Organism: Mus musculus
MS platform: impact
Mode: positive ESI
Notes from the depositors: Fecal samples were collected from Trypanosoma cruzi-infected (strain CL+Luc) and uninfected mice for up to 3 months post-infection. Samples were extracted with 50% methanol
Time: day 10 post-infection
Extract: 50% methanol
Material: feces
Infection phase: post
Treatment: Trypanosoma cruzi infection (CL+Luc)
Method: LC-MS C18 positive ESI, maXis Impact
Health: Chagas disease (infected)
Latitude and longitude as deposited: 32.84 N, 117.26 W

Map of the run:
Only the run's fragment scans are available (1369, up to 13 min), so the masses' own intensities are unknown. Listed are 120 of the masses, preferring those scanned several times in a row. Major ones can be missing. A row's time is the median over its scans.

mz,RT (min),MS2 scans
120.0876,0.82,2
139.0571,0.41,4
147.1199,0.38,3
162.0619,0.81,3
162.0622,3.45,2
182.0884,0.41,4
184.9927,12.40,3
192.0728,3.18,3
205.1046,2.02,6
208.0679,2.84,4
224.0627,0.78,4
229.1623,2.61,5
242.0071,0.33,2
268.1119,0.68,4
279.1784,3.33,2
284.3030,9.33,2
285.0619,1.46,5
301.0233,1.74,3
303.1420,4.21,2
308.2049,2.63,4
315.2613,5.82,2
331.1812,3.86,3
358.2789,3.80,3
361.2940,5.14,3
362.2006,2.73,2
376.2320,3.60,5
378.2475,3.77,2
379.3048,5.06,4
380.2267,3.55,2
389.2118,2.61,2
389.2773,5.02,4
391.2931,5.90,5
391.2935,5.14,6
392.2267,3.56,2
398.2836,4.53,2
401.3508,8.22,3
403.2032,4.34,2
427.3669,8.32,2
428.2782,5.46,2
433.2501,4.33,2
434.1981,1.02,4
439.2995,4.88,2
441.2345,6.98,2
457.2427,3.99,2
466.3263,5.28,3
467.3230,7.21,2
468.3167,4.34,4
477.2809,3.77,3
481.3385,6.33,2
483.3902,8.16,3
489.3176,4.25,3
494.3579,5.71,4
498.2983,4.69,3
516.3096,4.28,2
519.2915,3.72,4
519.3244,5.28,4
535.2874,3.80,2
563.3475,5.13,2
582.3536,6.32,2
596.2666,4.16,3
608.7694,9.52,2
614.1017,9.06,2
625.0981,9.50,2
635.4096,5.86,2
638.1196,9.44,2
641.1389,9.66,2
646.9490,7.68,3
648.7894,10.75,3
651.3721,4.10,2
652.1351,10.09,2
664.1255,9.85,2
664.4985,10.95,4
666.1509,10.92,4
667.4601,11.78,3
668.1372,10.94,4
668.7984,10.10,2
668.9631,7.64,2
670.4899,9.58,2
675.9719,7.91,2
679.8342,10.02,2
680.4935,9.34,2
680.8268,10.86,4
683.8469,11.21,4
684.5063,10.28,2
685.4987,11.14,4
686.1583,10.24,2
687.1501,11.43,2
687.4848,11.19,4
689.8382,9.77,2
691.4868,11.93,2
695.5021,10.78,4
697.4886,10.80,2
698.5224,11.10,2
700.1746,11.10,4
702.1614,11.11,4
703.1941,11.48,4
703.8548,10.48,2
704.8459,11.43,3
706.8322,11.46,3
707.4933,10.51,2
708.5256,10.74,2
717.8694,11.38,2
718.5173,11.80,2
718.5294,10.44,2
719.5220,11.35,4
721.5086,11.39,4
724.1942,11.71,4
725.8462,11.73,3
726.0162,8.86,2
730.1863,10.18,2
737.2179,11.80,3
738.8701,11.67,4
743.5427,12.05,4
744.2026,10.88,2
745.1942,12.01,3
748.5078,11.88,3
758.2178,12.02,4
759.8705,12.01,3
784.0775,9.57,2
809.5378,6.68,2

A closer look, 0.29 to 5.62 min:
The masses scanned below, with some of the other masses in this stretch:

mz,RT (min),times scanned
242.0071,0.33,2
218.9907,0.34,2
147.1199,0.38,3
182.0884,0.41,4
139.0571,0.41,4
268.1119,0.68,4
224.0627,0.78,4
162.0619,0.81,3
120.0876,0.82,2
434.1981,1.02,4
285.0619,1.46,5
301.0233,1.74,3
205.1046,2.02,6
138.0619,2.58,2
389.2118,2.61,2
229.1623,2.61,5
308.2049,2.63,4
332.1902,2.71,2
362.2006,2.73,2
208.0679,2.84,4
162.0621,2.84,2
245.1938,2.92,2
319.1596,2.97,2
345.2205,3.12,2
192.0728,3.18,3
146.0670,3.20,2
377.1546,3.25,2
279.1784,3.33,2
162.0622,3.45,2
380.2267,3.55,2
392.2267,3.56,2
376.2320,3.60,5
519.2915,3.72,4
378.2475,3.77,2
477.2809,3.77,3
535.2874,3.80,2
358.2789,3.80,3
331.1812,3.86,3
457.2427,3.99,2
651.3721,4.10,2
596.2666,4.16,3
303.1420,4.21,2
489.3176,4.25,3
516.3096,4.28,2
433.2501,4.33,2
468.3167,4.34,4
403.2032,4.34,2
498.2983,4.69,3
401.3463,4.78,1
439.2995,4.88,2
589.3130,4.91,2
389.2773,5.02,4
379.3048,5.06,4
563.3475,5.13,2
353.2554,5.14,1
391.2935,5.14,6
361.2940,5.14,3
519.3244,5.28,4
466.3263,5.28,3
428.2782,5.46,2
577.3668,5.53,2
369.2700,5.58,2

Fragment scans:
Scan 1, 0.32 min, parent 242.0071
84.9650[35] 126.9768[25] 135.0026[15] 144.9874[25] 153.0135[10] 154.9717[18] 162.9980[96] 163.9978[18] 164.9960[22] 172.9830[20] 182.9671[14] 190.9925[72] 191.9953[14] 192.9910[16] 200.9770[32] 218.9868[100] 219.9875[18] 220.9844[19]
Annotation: Reads as inorganic or metal-containing ion.

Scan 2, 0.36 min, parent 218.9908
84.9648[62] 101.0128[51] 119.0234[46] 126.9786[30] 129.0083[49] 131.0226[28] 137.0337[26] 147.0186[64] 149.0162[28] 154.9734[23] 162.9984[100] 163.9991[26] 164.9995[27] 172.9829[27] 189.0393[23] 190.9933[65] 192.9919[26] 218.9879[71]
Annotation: Losses from the precursor: CH2O2 + H2O to 154.9734.

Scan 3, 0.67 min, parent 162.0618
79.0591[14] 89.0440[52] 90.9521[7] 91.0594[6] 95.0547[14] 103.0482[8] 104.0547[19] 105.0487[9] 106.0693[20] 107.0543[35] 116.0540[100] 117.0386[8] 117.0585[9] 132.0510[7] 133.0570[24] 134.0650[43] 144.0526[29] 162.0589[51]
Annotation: C6H12NO2S+; most likely C6H11NO2S as [M+H]+. No structure assigned.
Peaks:
- 91.0594 C4H11S+
- 104.0547 C4H10NS+
- 106.0693 C4H12NS+
- 107.0543 C4H11OS+
- 116.0540 C5H10NS+
- 117.0386 C5H9OS+
- 134.0650 C5H12NOS+
- 162.0589 C6H12NO2S+ (precursor)

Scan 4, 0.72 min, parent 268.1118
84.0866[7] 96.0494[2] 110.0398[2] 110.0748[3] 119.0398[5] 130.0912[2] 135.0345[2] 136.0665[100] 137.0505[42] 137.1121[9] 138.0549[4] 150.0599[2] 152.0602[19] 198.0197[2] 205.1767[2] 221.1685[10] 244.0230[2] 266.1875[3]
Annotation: Candidate ion formulas, none certain: C12H18N3O2S+, score 0.14.

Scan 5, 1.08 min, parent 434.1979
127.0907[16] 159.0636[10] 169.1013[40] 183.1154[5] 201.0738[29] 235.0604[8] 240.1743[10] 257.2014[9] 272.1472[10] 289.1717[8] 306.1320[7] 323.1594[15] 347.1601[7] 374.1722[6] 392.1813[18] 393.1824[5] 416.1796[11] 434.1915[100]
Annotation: Losses from the precursor: C6H10O5 to 272.1472. Candidate ion formulas, none certain: C21H28N3O7+, score 0.10.

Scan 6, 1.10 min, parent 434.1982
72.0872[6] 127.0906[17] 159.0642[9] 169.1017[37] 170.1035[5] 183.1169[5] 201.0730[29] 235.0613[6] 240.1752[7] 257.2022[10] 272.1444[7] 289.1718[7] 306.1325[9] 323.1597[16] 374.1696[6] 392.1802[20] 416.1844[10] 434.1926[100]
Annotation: Losses from the precursor: C6H10O5 to 272.1444.

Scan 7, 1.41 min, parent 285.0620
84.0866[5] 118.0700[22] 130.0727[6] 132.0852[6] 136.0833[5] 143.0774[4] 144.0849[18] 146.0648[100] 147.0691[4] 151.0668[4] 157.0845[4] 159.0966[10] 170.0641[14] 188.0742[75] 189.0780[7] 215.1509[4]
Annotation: Best ion formula, uncertain: C11H14N2O5P+. This scan alone may not settle the call. Much of the strong signal is not assigned to this ion.

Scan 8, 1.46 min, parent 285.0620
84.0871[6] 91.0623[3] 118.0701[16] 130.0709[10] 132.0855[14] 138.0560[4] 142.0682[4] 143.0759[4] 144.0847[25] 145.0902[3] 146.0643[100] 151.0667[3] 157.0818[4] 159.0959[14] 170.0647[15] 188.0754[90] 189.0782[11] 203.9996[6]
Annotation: Best ion formula, uncertain: C11H14N2O5P+. This scan alone may not settle the call. Much of the strong signal is not assigned to this ion.

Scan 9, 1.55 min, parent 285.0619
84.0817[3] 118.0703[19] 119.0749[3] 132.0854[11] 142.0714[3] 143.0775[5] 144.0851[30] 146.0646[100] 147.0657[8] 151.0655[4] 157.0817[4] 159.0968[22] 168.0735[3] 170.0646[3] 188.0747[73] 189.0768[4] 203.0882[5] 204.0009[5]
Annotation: Best ion formula, uncertain: C11H14N2O5P+. This scan alone may not settle the call. Much of the strong signal is not assigned to this ion.

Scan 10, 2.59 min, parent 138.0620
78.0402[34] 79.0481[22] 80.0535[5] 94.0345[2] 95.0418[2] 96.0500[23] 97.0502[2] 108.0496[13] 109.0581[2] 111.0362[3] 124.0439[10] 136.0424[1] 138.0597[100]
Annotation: Losses from the precursor: C2H4O2 to 78.0402.

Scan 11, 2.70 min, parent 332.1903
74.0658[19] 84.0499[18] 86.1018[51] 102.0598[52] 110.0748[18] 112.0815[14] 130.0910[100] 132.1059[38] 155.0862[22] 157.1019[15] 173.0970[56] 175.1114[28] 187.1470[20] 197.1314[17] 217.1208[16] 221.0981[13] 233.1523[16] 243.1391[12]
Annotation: Best ion formula, uncertain: C19H26NO4+. This scan alone may not settle the call. Much of the strong signal is not assigned to this ion.

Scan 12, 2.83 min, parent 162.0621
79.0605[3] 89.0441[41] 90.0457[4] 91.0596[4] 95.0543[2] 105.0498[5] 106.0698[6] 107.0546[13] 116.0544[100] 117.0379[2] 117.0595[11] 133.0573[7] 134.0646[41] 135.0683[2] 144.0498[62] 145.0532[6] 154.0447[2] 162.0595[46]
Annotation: C6H12NO2S+; most likely C6H11NO2S as [M+H]+. No structure assigned.
Peaks:
- 91.0596 C4H11S+
- 106.0698 C4H12NS+
- 107.0546 C4H11OS+
- 116.0544 C5H10NS+
- 134.0646 C5H12NOS+
- 144.0498 C6H10NOS+
- 162.0595 C6H12NO2S+ (precursor)

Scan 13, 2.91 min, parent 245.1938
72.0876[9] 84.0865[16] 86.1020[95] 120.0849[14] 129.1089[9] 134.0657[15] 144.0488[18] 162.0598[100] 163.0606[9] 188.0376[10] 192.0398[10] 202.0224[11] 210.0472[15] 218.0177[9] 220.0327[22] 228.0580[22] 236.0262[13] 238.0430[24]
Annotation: No annotation.

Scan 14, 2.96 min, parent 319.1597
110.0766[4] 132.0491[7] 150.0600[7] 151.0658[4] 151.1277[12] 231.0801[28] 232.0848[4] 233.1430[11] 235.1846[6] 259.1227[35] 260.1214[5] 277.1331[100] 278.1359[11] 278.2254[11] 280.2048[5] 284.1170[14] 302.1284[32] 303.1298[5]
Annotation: Reads as metal adduct ion.

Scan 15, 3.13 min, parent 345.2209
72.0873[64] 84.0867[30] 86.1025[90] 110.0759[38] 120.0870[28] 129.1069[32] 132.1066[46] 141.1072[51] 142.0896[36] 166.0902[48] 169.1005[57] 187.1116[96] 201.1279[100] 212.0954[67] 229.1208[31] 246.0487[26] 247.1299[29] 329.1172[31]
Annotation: No confident match or formula.

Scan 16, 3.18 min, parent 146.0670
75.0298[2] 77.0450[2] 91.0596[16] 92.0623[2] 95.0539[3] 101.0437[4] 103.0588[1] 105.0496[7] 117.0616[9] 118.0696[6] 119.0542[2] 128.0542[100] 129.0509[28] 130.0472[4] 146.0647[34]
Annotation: C6H12NOS+; most likely C6H11NOS as [M+H]+. No structure assigned.
Peaks:
- 91.0596 C4H11S+
- 118.0696 C5H12NS+
- 128.0542 C6H10NS+
- 146.0647 C6H12NOS+ (precursor)

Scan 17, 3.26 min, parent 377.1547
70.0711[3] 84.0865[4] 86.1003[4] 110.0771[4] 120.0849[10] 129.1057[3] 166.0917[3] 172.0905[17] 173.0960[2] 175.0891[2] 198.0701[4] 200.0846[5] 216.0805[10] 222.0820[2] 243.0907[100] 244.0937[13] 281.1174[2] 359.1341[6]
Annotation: Candidate ion formulas, none certain: C19H25N2O4S+, score 0.40.

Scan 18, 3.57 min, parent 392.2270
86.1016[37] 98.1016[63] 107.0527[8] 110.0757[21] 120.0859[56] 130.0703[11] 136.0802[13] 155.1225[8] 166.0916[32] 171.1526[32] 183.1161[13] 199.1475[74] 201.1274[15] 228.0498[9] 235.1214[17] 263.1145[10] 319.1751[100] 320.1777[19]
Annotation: Not annotated.

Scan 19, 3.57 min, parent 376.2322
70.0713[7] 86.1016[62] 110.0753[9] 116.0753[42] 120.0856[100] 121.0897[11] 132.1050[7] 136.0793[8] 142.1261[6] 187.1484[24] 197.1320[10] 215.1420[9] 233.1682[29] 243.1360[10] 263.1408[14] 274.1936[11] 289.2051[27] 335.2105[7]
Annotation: Best ion formula, uncertain: C18H34NO7+. This spectrum alone may not be enough to confirm it.

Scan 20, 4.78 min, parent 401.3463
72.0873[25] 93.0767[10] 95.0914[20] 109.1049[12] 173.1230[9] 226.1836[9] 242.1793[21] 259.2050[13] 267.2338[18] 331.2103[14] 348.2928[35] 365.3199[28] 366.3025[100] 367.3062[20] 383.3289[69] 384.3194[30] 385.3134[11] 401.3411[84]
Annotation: Losses from the precursor: NH3 to 384.3194.

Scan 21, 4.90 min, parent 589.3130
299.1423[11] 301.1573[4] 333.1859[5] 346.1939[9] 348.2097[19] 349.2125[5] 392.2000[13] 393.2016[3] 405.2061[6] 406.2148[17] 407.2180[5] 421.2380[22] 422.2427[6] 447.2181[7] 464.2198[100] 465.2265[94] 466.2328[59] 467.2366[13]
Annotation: Candidate ion formulas, none certain: C31H45N2O9+, score 0.08.

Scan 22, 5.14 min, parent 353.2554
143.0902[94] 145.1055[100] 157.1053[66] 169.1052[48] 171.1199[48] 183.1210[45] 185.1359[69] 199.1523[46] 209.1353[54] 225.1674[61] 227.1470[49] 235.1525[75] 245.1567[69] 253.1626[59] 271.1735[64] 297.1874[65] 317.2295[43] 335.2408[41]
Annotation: Candidate ion formulas, none certain: C21H37O2S+, score 0.53. If right, neutral C21H36O2S, [M+H]+. Under C21H37O2S+: assigned ions: 335.2408 C21H35OS+, 317.2295 C21H33S+, 297.1874 C17H29O2S+, 271.1735 C15H27O2S+, 253.1626 C15H25OS+, 245.1567 C13H25O2S+, 235.1525 C15H23S+, 227.1470 C13H23OS+, 225.1674 C14H25S+, 209.1353 C13H21S+, 199.1523 C12H23S+, 185.1359 C11H21S+, 183.1210 C11H19S+, 171.1199 C10H19S+, 169.1052 C10H17S+, 157.1053 C9H17S+, 145.1055 C8H17S+, 143.0902 C8H15S+.

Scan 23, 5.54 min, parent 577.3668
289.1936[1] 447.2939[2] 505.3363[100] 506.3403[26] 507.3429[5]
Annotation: Candidate ion formulas, none certain: C33H54O6P+, score 0.19.

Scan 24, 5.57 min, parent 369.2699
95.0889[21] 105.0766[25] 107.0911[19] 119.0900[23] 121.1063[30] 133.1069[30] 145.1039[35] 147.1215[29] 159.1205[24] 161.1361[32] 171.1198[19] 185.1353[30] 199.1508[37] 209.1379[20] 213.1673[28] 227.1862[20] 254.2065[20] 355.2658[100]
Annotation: Candidate ion formulas, none certain: C19H37N4OS+, score 0.14.

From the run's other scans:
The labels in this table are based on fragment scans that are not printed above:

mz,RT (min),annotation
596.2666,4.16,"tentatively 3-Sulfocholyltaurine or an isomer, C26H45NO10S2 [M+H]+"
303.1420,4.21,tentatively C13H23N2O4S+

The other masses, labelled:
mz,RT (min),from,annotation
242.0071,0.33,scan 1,probably an inorganic or metal-containing ion
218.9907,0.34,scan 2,no label
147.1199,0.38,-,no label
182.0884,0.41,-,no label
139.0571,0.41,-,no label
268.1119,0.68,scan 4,no label
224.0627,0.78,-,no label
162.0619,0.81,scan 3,probably C6H11NO2S [M+H]+
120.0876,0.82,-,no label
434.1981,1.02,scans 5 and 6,no label
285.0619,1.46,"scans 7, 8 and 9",tentatively C11H14N2O5P+ (the spectrum may be mixed)
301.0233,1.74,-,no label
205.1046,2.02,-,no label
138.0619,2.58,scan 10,no label
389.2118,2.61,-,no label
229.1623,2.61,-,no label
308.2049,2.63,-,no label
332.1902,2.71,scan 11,tentatively C19H26NO4+ (the spectrum may be mixed)
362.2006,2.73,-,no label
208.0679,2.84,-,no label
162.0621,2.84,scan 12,probably C6H11NO2S [M+H]+
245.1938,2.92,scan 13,no label
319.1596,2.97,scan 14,probably a metal adduct ion
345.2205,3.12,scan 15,no label
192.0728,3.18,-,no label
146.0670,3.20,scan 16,probably C6H11NOS [M+H]+
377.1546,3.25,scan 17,no label
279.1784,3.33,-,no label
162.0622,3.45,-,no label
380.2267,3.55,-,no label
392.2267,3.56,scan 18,no label
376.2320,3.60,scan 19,tentatively C18H34NO7+
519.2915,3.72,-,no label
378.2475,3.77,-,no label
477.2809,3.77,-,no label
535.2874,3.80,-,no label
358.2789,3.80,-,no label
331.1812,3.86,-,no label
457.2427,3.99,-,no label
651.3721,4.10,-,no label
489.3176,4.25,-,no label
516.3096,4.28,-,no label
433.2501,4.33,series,"likely an ethoxylated polymer, one of a series with steps of C2H4O"
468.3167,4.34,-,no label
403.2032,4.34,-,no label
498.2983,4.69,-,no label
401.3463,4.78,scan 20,no label
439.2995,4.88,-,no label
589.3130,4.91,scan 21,no label
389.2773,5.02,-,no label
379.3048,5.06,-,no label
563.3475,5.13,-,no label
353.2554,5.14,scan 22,no label
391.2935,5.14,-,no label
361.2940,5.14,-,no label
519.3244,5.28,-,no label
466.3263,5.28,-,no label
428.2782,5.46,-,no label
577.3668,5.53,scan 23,no label
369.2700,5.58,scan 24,no label